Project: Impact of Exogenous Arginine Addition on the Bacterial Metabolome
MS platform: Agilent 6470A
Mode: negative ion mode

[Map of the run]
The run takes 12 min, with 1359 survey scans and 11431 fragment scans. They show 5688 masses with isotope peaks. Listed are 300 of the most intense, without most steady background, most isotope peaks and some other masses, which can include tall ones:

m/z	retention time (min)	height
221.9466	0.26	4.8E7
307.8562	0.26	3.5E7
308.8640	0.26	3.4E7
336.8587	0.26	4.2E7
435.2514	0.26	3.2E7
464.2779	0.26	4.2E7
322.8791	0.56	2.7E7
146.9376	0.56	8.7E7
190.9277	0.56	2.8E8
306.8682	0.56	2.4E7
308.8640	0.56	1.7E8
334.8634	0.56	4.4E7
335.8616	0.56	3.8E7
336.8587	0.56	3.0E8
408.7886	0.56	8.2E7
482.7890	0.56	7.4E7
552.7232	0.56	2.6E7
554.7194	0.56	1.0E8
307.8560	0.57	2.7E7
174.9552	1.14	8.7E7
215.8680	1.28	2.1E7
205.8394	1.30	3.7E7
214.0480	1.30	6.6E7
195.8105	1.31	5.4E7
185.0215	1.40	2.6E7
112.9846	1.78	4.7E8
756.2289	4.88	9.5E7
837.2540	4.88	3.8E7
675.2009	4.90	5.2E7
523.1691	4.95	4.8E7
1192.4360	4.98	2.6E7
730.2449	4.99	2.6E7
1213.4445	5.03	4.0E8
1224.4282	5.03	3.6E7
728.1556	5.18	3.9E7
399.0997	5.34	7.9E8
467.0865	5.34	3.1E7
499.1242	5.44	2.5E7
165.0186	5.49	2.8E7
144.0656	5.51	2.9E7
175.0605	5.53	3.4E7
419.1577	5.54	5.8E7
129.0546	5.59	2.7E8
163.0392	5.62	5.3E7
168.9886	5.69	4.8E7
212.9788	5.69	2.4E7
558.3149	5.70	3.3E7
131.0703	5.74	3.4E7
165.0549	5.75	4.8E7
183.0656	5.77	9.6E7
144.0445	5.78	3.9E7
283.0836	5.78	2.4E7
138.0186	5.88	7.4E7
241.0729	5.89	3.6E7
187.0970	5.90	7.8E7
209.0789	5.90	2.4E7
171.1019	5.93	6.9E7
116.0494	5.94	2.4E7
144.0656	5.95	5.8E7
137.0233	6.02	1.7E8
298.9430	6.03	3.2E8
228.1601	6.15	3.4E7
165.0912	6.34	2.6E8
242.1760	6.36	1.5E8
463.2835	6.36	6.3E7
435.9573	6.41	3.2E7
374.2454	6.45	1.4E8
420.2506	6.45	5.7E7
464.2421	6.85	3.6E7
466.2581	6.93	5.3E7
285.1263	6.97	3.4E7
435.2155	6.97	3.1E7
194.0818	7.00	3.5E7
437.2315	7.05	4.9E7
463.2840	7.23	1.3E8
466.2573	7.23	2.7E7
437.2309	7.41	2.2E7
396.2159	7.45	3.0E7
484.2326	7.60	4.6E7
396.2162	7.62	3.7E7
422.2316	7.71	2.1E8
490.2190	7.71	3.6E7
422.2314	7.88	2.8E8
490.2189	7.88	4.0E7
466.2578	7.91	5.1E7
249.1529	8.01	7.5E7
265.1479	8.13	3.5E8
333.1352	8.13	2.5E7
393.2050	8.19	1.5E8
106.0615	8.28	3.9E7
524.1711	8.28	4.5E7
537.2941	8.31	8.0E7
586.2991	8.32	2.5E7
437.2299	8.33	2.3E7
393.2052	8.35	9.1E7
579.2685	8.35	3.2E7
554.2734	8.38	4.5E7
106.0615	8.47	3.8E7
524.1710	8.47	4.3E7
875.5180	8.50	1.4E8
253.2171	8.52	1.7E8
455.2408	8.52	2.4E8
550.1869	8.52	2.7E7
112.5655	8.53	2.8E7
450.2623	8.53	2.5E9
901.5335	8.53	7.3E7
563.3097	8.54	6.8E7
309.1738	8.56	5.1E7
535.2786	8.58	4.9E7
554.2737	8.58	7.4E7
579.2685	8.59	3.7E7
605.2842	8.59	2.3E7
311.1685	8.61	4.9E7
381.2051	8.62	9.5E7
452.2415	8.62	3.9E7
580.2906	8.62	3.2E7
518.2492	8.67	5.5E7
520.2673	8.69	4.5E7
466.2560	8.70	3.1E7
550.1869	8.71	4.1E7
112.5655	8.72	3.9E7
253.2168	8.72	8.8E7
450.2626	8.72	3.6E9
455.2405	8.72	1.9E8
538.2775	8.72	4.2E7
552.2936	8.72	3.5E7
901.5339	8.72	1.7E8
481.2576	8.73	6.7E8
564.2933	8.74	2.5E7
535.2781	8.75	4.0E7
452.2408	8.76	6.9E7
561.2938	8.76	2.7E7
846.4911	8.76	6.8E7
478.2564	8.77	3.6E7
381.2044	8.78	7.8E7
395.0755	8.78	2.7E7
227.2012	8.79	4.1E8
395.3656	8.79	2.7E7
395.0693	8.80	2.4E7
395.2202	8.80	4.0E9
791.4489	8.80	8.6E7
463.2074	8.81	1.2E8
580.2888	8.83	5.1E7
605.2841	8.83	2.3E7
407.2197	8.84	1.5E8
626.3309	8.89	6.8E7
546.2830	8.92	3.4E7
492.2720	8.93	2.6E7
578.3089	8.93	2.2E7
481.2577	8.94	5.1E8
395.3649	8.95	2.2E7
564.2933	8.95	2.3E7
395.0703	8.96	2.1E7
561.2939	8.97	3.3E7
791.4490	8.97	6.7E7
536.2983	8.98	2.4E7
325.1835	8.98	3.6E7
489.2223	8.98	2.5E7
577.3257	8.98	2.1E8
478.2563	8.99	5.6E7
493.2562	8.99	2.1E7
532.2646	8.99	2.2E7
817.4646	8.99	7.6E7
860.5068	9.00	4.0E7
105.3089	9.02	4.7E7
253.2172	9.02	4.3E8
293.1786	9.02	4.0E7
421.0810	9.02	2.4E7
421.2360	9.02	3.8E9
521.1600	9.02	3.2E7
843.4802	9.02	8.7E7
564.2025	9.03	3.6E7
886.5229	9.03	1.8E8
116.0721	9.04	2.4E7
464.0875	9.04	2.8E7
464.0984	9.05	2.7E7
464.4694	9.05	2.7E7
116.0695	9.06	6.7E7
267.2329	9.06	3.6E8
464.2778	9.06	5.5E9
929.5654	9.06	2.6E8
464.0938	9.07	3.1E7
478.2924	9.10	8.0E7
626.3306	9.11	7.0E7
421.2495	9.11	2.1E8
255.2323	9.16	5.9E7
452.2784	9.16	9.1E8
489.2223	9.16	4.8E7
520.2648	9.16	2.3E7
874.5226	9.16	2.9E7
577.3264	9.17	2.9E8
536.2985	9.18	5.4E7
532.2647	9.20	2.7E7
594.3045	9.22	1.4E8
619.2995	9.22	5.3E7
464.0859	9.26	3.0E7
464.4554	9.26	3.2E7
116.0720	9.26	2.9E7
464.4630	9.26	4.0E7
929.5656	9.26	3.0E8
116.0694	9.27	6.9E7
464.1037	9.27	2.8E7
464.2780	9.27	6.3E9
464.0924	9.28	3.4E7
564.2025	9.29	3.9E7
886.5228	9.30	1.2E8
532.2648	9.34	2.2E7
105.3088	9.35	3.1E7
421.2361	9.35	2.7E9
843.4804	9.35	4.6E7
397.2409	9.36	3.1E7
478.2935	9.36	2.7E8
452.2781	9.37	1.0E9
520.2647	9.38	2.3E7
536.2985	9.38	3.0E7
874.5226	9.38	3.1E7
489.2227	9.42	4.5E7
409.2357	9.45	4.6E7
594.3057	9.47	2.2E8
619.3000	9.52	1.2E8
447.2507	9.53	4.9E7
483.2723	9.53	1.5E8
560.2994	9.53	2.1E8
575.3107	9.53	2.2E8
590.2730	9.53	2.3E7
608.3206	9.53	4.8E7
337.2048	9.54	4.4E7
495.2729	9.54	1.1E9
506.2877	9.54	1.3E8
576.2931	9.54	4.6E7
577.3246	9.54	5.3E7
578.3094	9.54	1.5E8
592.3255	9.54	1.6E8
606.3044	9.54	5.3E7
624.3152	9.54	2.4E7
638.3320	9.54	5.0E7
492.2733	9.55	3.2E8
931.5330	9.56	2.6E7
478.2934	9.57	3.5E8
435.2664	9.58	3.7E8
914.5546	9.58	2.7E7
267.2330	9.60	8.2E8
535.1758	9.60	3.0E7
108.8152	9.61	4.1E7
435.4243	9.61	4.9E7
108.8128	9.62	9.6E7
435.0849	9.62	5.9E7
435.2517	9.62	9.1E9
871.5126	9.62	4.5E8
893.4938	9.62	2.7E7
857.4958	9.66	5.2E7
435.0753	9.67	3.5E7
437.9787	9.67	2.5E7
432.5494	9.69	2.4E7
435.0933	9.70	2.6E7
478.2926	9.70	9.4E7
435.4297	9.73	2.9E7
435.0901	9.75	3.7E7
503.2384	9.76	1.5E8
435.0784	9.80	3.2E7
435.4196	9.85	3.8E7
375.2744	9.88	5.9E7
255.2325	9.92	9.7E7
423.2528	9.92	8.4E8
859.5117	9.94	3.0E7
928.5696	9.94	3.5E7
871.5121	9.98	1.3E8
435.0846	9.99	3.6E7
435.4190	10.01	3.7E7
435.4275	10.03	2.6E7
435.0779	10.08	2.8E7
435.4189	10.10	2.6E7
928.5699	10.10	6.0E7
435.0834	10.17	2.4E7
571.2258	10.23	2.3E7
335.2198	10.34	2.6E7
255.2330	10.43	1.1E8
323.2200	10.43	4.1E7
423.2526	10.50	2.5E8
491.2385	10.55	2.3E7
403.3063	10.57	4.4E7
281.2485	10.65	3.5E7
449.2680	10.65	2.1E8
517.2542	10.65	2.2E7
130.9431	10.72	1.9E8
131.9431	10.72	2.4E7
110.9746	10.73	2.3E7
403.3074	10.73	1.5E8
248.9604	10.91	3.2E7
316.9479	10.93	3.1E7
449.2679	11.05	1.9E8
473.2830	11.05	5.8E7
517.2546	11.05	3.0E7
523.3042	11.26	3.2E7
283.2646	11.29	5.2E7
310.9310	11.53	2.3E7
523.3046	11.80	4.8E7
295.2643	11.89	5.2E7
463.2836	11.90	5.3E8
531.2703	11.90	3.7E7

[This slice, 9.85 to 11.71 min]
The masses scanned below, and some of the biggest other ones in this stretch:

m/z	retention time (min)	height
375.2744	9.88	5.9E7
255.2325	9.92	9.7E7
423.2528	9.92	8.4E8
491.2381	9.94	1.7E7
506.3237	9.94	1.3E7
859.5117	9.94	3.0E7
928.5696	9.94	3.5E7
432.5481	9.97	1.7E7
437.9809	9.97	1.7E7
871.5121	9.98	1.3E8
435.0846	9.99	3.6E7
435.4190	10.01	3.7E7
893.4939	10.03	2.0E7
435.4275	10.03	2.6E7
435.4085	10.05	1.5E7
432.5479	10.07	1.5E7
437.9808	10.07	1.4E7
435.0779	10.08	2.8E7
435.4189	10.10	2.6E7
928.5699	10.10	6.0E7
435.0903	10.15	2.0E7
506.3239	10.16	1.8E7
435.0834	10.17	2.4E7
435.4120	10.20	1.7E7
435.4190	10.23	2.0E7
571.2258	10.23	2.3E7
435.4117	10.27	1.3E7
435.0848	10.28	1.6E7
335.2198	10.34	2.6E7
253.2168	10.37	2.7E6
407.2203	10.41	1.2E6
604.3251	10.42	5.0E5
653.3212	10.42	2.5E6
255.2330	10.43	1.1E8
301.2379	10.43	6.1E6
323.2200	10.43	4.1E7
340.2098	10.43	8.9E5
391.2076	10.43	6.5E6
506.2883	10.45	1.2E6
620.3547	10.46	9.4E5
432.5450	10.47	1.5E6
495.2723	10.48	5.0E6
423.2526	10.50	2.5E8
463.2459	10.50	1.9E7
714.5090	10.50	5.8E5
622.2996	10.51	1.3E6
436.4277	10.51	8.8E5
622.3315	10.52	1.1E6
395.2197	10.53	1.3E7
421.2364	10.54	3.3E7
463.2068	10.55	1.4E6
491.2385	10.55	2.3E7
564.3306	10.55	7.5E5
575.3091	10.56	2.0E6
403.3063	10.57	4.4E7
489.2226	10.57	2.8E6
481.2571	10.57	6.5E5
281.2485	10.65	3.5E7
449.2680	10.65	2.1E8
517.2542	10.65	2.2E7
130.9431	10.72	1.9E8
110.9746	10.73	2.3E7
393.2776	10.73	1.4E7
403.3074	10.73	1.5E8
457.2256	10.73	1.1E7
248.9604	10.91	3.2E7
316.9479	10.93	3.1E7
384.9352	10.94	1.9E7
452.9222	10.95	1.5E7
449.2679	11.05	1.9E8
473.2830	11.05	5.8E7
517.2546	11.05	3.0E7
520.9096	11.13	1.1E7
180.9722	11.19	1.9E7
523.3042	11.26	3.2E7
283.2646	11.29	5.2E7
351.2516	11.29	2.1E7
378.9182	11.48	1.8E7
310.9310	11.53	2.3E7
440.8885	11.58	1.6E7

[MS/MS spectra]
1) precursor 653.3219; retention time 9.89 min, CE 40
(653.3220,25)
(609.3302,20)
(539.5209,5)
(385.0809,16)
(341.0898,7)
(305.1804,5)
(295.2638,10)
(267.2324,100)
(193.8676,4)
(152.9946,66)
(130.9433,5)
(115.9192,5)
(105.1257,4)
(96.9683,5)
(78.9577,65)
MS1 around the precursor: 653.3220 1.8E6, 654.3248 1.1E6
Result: Mass differences fit CO2 to 609.3302. Formula candidates: C30H55O11P2-, score 0.51. The first would be C30H56O11P2 as [M-H]-. Assuming C30H55O11P2-: fragments: 609.3302 C29H55O9P2-, 385.0809 C13H23O9P2-, 341.0898 C12H23O7P2-, 295.2638 C19H35O2-, 267.2324 C17H31O2-, 152.9946 C3H6O5P-, 96.9683 H2O4P-, 78.9577 O3P-. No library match.

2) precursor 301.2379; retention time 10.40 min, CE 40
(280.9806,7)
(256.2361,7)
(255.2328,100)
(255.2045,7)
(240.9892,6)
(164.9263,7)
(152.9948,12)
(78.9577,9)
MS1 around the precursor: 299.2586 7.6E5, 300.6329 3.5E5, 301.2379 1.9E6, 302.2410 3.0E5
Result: Ion formula C17H33O4-; adduct and structure open.
Peak assignments: 255.2328 C16H31O2- (loss of CH2O2)

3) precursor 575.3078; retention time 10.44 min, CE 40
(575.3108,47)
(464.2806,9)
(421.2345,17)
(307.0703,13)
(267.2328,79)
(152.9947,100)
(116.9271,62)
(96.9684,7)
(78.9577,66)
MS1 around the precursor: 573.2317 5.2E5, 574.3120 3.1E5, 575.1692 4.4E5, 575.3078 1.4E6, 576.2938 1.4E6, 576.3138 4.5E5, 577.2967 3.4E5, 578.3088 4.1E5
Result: Ion formula probably C27H48N2O9P-.
Peak assignments: 78.9577 O3P- | 96.9684 H2O4P- | 152.9947 C3H6O5P- | 267.2328 C17H31O2- | 421.2345 C20H38O7P- | 575.3108 precursor

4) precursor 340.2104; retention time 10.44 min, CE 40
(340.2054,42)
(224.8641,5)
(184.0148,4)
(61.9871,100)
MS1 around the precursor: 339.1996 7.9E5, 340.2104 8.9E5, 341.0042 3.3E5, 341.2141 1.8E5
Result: Formula candidates: C18H30NO5-, score 0.31. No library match.

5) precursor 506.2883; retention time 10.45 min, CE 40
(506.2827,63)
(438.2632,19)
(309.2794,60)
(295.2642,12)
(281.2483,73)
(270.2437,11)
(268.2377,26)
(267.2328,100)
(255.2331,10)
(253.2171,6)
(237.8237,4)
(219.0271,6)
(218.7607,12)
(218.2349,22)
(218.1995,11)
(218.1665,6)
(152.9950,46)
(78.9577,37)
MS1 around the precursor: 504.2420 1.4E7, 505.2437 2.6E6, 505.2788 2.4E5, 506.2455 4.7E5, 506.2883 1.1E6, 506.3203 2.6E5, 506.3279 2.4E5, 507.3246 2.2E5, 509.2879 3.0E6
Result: Ion C24H45NO8P-, likely [M-H]- of C24H46NO8P; structure open. Class: Glycerophospholipids.
Peak assignments: 78.9577 O3P- | 152.9950 C3H6O5P- | 253.2171 C16H29O2- | 267.2328 C17H31O2- | 270.2437 C16H32NO2- | 281.2483 C18H33O2- | 295.2642 C19H35O2- | 309.2794 C20H37O2- | 506.2827 precursor
Chance of each structure for C24H46NO8P [M-H]-: CCCCCCCC=CCCCCCCCC(=O)OCC(O)COP(=O)(O)OCCNC(C)=O, p=0.13 | CCCCCCCC=CCCCCCCCC(=O)NCCOP(=O)(O)OCC(O)COC(C)=O, p=0.05 | other, p=0.82

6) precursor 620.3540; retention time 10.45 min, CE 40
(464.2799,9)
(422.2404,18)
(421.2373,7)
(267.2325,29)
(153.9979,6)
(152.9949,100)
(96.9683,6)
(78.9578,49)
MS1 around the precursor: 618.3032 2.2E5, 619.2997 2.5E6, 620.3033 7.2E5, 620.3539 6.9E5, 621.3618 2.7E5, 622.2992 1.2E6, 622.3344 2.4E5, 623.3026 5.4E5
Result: Ion C30H55NO10P-, likely [M-H]- of C30H56NO10P; structure open. Class: Glycerophospholipids. The spectrum may be mixed.
Peak assignments: 78.9578 O3P- | 96.9683 H2O4P- | 152.9949 C3H6O5P- | 267.2325 C17H31O2-

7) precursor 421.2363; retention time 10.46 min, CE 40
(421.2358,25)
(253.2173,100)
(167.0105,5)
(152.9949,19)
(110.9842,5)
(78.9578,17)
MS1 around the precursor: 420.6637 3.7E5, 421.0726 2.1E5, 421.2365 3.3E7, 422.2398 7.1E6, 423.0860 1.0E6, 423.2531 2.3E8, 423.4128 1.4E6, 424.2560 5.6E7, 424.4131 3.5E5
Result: Ion C20H38O7P-, likely [M-H]- of C20H39O7P; structure open.

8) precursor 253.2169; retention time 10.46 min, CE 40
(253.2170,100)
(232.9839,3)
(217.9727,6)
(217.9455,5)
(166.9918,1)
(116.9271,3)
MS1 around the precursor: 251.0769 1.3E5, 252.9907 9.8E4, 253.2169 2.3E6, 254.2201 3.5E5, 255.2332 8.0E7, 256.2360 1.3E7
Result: Ion formula probably C16H29O2-.

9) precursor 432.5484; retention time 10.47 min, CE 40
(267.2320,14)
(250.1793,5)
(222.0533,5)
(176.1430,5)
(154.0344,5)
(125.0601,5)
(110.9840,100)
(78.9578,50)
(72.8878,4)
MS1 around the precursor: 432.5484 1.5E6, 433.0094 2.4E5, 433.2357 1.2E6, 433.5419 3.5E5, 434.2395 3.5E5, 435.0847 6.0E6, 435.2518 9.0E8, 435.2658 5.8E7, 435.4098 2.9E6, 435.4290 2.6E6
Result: Reads as inorganic or metal-containing ion. This scan alone may not settle the call.

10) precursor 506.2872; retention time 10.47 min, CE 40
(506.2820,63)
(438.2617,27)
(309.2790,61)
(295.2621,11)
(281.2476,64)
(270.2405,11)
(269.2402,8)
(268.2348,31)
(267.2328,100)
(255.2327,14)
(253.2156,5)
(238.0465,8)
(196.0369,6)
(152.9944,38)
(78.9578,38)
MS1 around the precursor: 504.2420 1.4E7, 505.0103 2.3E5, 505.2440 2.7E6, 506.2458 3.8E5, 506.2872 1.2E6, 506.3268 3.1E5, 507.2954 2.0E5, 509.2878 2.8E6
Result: Ion C24H45NO8P-, likely [M-H]- of C24H46NO8P; structure open. Class: Glycerophospholipids.
Peak assignments: 78.9578 O3P- | 152.9944 C3H6O5P- | 196.0369 C5H11NO5P- | 238.0465 C7H13NO6P- | 253.2156 C16H29O2- | 255.2327 C16H31O2- | 267.2328 C17H31O2- | 270.2405 C16H32NO2- | 281.2476 C18H33O2- | 295.2621 C19H35O2- | 309.2790 C20H37O2- | 438.2617 C20H41NO7P- (loss of C4H4O) | 506.2820 precursor
Chance of each structure for C24H46NO8P [M-H]-: CCCCCCCC=CCCCCCCCC(=O)OCC(O)COP(=O)(O)OCCNC(C)=O, p=0.13 | CCCCCCCC=CCCCCCCCC(=O)NCCOP(=O)(O)OCC(O)COC(C)=O, p=0.05 | other, p=0.82

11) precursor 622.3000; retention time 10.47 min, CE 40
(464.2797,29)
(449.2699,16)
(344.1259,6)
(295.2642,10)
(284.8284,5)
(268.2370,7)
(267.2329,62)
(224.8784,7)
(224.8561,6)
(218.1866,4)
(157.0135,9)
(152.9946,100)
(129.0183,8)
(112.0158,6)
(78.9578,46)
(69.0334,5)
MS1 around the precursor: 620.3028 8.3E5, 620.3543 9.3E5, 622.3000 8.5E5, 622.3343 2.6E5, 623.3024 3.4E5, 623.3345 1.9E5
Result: Ion formula probably C28H49NO12P-.
Peak assignments: 69.0334 C4H5O- | 78.9578 O3P- | 112.0158 CH7NO3P- | 129.0183 C5H5O4- | 152.9946 C3H6O5P- | 157.0135 C6H5O5- | 267.2329 C17H31O2- | 295.2642 C19H35O2- | 344.1259 C15H23NO6P- | 449.2699 C22H41O9-

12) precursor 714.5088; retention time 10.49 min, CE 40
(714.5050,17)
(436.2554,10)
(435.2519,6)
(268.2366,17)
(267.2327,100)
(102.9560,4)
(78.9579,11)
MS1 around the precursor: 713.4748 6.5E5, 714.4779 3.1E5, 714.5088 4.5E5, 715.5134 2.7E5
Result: Ion formula probably C39H73NO8P-.
Peak assignments: 78.9579 O3P- | 267.2327 C17H31O2- | 714.5050 precursor
Chance of each structure for C39H74NO8P [M-H]-: CCCCCCCC=CCCCCCCCC(=O)NCCOP(=O)(O)OCC(O)COC(=O)CCCCCCCC=CCCCCCCC, p=0.09 | CCCCCCC1CC1CCCCCCCC(=O)OCC(COP(=O)(O)OCCN)OC(=O)CCCCCCCC1CC1CCCCCC, p=0.05 | other, p=0.86

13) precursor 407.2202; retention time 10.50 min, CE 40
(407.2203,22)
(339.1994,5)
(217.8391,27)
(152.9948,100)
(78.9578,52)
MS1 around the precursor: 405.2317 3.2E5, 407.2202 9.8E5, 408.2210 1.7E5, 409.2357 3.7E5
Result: A weak lead: LPA 16:1, C19H37O7P, [M-H]-.
Peak assignments: 78.9578 O3P- | 152.9948 C3H6O5P- | 407.2203 precursor

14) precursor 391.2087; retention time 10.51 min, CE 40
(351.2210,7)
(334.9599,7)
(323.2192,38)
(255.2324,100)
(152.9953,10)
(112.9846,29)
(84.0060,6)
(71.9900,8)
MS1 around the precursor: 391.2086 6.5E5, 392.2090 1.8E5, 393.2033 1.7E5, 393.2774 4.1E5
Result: Formula candidates: C18H35N2O3S2-, score 0.12. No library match.

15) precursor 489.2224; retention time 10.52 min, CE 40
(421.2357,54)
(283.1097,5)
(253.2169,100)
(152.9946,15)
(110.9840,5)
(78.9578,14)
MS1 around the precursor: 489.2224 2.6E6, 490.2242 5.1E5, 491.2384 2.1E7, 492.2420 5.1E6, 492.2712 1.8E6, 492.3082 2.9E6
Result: Ion C21H39NaO9P-, likely [M-H+HCOONa]- of C20H39O7P; structure open. Class: Glycerophospholipids. Another ion of the same compound would help confirm this.
Peak assignments: 78.9578 O3P- | 253.2169 C16H29O2- | 421.2357 C20H38O7P- (loss of CHNaO2)

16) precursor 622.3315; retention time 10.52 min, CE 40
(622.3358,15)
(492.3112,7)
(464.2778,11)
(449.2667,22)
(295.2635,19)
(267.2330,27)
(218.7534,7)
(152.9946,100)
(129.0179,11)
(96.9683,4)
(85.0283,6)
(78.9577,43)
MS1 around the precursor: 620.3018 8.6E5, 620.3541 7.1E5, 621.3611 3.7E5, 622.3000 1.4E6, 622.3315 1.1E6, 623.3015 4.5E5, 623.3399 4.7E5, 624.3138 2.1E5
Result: Ion C29H53NO11P-, likely [M-H]- of C29H54NO11P; structure open. Class: Glycerophospholipids. The spectrum may be mixed.
Peak assignments: 78.9577 O3P- | 85.0283 C4H5O2- | 96.9683 H2O4P- | 129.0179 C5H5O4- | 152.9946 C3H6O5P- | 295.2635 C19H35O2- | 449.2667 C22H42O7P- | 464.2778 C22H43NO7P- | 622.3358 precursor

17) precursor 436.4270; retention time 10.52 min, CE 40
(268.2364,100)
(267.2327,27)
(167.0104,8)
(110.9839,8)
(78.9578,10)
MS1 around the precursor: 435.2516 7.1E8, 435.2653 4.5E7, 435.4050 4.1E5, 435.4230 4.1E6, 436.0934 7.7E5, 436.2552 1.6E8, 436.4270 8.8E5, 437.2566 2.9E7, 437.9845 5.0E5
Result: Formula candidates: C27H54N3O-, score 0.14. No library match. The spectrum may be mixed.

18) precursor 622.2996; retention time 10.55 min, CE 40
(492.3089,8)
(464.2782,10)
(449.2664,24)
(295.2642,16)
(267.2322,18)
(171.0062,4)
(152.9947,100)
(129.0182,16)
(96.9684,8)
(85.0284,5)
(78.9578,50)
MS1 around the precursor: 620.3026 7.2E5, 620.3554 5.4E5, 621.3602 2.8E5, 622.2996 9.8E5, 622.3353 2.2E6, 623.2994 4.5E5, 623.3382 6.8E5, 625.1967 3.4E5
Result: Ion formula C28H49NO12P-; adduct and structure open. Class: Glycerophospholipids.
Peak assignments: 78.9578 O3P- | 85.0284 C4H5O2- | 96.9684 H2O4P- | 129.0182 C5H5O4- | 152.9947 C3H6O5P- | 171.0062 C3H8O6P- | 267.2322 C17H31O2- | 295.2642 C19H35O2- | 449.2664 C22H42O7P- | 464.2782 C22H43NO7P- | 492.3089 C24H47NO7P-

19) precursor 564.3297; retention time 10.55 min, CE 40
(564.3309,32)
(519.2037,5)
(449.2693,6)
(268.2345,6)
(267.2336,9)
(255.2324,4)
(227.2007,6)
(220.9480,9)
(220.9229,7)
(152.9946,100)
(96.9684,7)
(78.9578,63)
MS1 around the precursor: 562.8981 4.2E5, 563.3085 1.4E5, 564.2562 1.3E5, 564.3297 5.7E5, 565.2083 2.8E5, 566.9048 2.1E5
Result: Probably LPS 21:1, C27H52NO9P, as [M-H]-.
Peak assignments: 78.9578 O3P- | 96.9684 H2O4P- | 152.9946 C3H6O5P- | 227.2007 C14H27O2- | 255.2324 C16H31O2- | 564.3309 precursor

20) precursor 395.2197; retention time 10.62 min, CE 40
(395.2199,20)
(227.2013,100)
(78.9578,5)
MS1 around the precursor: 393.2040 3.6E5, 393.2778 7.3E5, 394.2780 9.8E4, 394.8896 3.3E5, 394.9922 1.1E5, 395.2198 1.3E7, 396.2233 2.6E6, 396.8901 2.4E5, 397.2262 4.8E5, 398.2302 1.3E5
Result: Ion C18H36O7P-, likely [M-H]- of C18H37O7P; structure open. Class: Glycerophospholipids.
Peak assignments: 78.9578 O3P- | 227.2013 C14H27O2- | 395.2199 precursor
Chance of each structure for C18H37O7P [M-H]-: CCCCCCCCCCCCCC(=O)OCC(O)COP(=O)(O)OC (in silico), p=0.14 | (2-methoxy-3-phosphonooxypropyl) tetradecanoate, CCCCCCCCCCCCCC(=O)OCC(COP(=O)(O)O)OC, p=0.05 | CCCCCCCCCCCCCC(=O)OC(CO)COP(=O)(O)OC (in silico), p=0.04 | other, p=0.77

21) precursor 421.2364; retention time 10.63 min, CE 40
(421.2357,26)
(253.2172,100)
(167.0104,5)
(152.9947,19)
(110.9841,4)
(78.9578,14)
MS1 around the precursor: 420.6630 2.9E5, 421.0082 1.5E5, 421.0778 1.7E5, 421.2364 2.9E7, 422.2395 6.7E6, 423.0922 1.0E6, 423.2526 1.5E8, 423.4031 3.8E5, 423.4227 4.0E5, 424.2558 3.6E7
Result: Ion C20H38O7P-, likely [M-H]- of C20H39O7P; structure open. Class: Glycerophospholipids.
Peak assignments: 78.9578 O3P- | 110.9841 CH4O4P- | 152.9947 C3H6O5P- | 167.0104 C4H8O5P- | 253.2172 C16H29O2- | 421.2357 precursor
Chance of each structure for C20H39O7P [M-H]-: CCCCCCC=CCCCCCCCC(=O)OCC(O)COP(=O)(O)OC (in silico), p=0.17 | CCCCCCC=CCCCCCCCC(=O)OC(CO)COP(=O)(O)OC (in silico), p=0.04 | other, p=0.79

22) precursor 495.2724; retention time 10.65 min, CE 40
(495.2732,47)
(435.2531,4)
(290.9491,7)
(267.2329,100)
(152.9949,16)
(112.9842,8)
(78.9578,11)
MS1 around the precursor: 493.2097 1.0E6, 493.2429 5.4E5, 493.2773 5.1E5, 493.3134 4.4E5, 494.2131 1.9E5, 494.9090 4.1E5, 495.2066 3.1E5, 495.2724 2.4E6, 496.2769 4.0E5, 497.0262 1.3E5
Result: [M-H]- of LPG 17:1, C23H45O9P (rule-based lipid annotation). Double-bond position and branching are not determined.
Peak assignments: 78.9578 O3P- | 152.9949 C3H6O5P- | 267.2329 C17H31O2- | 495.2732 precursor

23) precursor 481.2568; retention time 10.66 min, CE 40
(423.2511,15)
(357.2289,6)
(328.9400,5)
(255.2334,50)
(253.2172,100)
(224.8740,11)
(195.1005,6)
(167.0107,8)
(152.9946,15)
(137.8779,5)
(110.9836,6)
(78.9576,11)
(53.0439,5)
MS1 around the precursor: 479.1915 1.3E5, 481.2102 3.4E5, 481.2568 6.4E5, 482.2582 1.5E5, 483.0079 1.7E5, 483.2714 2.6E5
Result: Ion formula C22H42O9P-; adduct and structure open. Class: Glycerophospholipids.
Peak assignments: 78.9576 O3P- | 110.9836 CH4O4P- | 152.9946 C3H6O5P- | 167.0107 C4H8O5P- | 195.1005 C11H15O3- | 253.2172 C16H29O2- | 423.2511 C20H40O7P- (loss of C2H2O2)

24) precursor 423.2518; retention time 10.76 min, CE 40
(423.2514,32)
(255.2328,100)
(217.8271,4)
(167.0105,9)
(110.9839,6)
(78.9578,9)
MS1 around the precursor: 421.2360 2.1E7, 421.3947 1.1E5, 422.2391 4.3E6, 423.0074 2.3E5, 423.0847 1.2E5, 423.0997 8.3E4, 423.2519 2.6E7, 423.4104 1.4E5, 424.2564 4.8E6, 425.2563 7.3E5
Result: Ion formula C20H40O7P-; adduct and structure open. Class: Glycerophospholipids.
Peak assignments: 78.9578 O3P- | 110.9839 CH4O4P- | 167.0105 C4H8O5P- | 255.2328 C16H31O2- | 423.2514 precursor

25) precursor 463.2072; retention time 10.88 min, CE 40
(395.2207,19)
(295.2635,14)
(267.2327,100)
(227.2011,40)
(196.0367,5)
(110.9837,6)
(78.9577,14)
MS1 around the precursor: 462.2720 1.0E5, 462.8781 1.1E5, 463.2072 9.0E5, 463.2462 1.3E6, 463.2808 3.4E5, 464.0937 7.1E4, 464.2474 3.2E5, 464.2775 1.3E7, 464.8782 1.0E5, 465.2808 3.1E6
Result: Ion formula probably C19H37NaO9P-. Another ion of the same compound would help confirm this. The spectrum may be mixed.
Peak assignments: 78.9577 O3P- | 227.2011 C14H27O2- | 267.2327 C17H31O2-

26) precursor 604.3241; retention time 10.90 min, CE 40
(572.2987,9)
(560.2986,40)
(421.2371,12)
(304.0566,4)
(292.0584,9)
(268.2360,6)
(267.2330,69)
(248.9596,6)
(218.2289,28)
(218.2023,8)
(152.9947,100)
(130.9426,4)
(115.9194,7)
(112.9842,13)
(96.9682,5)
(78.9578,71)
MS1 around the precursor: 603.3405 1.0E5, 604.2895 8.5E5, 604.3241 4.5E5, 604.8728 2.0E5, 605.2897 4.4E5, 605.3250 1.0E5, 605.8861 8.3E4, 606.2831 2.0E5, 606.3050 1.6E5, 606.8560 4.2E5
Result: Ion formula probably C29H51NO10P-. The spectrum may be mixed.
Peak assignments: 78.9578 O3P- | 96.9682 H2O4P- | 152.9947 C3H6O5P- | 304.0566 C11H15NO7P- | 421.2371 C27H33O4- | 560.2986 C27H47NO9P- (loss of C2H4O) | 572.2987 C28H47NO9P- (loss of CH4O)

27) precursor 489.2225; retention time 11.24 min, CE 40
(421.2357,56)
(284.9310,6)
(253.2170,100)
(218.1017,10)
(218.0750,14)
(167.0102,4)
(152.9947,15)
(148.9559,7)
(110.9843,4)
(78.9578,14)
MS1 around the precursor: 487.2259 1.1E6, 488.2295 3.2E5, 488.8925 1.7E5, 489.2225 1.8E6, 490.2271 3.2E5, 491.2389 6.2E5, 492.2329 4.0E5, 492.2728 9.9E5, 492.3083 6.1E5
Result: Ion C21H39NaO9P-, likely [M-H+HCOONa]- of C20H39O7P; structure open. Class: Glycerophospholipids. Another ion of the same compound would help confirm this.
Peak assignments: 78.9578 O3P- | 253.2170 C16H29O2- | 421.2357 C20H38O7P- (loss of CHNaO2)

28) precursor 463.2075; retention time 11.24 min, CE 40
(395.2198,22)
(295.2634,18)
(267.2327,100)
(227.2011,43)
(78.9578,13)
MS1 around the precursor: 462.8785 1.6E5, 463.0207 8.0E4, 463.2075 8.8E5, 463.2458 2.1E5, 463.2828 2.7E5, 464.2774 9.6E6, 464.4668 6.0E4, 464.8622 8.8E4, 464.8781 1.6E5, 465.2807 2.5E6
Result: Ion formula probably C19H37NaO9P-. Another ion of the same compound would help confirm this.
Peak assignments: 78.9578 O3P- | 227.2011 C14H27O2- | 267.2327 C17H31O2- | 395.2198 C18H36O7P- (loss of CHNaO2)

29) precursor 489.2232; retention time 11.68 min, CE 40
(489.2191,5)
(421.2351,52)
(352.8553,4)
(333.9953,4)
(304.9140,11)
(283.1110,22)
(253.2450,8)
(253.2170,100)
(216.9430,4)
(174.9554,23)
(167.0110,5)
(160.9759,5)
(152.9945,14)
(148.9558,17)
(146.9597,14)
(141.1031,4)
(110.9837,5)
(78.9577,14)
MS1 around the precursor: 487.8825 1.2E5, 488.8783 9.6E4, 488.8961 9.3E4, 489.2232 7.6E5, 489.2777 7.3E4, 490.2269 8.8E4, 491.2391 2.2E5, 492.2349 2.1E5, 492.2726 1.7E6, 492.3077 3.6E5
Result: Ion C21H39NaO9P-, likely [M-H+HCOONa]- of C20H39O7P; structure open. Class: Glycerophospholipids. Another ion of the same compound would help confirm this.
Peak assignments: 78.9577 O3P- | 253.2170 C16H29O2- | 421.2351 C20H38O7P- (loss of CHNaO2) | 489.2191 precursor

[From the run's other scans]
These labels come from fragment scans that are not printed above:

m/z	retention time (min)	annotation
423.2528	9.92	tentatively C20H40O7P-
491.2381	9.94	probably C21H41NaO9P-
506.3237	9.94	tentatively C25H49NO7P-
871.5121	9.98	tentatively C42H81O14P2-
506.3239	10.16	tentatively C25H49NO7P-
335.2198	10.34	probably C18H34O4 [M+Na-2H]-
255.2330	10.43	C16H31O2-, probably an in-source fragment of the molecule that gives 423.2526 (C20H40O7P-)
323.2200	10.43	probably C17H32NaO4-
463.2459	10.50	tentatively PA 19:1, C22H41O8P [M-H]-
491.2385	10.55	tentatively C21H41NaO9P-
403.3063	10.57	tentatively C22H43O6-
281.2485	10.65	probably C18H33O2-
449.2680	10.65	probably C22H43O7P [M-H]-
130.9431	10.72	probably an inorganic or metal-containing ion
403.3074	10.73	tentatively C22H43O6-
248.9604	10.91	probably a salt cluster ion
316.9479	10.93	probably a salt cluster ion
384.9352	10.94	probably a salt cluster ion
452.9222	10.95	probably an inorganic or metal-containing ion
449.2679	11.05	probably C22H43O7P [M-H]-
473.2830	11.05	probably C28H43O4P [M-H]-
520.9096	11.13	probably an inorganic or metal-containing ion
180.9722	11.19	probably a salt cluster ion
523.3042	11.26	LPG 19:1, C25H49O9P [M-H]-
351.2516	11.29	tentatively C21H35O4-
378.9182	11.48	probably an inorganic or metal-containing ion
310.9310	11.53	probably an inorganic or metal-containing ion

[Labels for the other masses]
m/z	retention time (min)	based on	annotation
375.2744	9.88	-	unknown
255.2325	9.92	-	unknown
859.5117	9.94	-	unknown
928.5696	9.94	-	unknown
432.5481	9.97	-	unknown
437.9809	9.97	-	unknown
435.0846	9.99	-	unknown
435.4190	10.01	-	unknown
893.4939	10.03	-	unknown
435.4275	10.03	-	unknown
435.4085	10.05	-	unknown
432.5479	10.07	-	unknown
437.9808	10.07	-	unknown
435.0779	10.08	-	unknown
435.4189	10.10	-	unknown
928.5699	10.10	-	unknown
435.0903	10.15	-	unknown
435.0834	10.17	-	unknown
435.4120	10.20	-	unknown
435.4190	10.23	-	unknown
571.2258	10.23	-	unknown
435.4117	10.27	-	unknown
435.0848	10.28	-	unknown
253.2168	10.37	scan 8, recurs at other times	tentatively C16H29O2- (perhaps background, or a peak's tail)
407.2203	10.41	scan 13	tentatively LPA 16:1, C19H37O7P [M-H]-
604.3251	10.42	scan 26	tentatively C29H51NO10P- (the spectrum may be mixed)
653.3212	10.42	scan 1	unknown
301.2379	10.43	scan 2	C17H33O4-
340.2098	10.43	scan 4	unknown
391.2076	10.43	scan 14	unknown
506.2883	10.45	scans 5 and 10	probably C24H46NO8P [M-H]-
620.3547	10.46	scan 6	probably C30H56NO10P [M-H]- (the spectrum may be mixed)
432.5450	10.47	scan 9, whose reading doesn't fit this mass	unknown
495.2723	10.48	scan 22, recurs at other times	LPG 17:1, C23H45O9P [M-H]- (perhaps background, or a peak's tail)
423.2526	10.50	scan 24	C20H40O7P-
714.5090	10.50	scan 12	tentatively C39H73NO8P-
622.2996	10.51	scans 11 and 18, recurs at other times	tentatively C28H49NO12P- (perhaps background, or a peak's tail)
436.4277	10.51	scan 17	unknown
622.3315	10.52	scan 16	probably C29H54NO11P [M-H]- (the spectrum may be mixed)
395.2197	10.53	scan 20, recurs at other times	probably C18H37O7P [M-H]- (perhaps background, or a peak's tail)
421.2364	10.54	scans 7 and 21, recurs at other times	probably C20H39O7P [M-H]- (perhaps background, or a peak's tail)
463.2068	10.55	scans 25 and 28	tentatively C19H37NaO9P- (the spectrum may be mixed)
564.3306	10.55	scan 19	likely LPS 21:1, C27H52NO9P [M-H]-
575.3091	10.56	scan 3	tentatively C27H48N2O9P-
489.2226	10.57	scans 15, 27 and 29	probably C20H39O7P [M-H+HCOONa]-
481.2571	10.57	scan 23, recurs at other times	C22H42O9P- (perhaps background, or a peak's tail)
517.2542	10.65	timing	probably [M-H+HCOONa]- of the molecule that gives 449.2680 (C22H43O7P)
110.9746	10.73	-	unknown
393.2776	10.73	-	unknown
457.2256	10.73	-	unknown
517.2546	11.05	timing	probably [M-H+HCOONa]- of the molecule that gives 449.2679 (C22H43O7P)
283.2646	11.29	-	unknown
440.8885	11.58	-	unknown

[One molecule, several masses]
- At 10.65 min, 2 masses probably come from one molecule, C22H43O7P: 449.2680 [M-H]- and 517.2542 [M-H+HCOONa]-.
- At 11.05 min, 2 masses probably come from one molecule, C22H43O7P: 449.2679 [M-H]- and 517.2546 [M-H+HCOONa]-.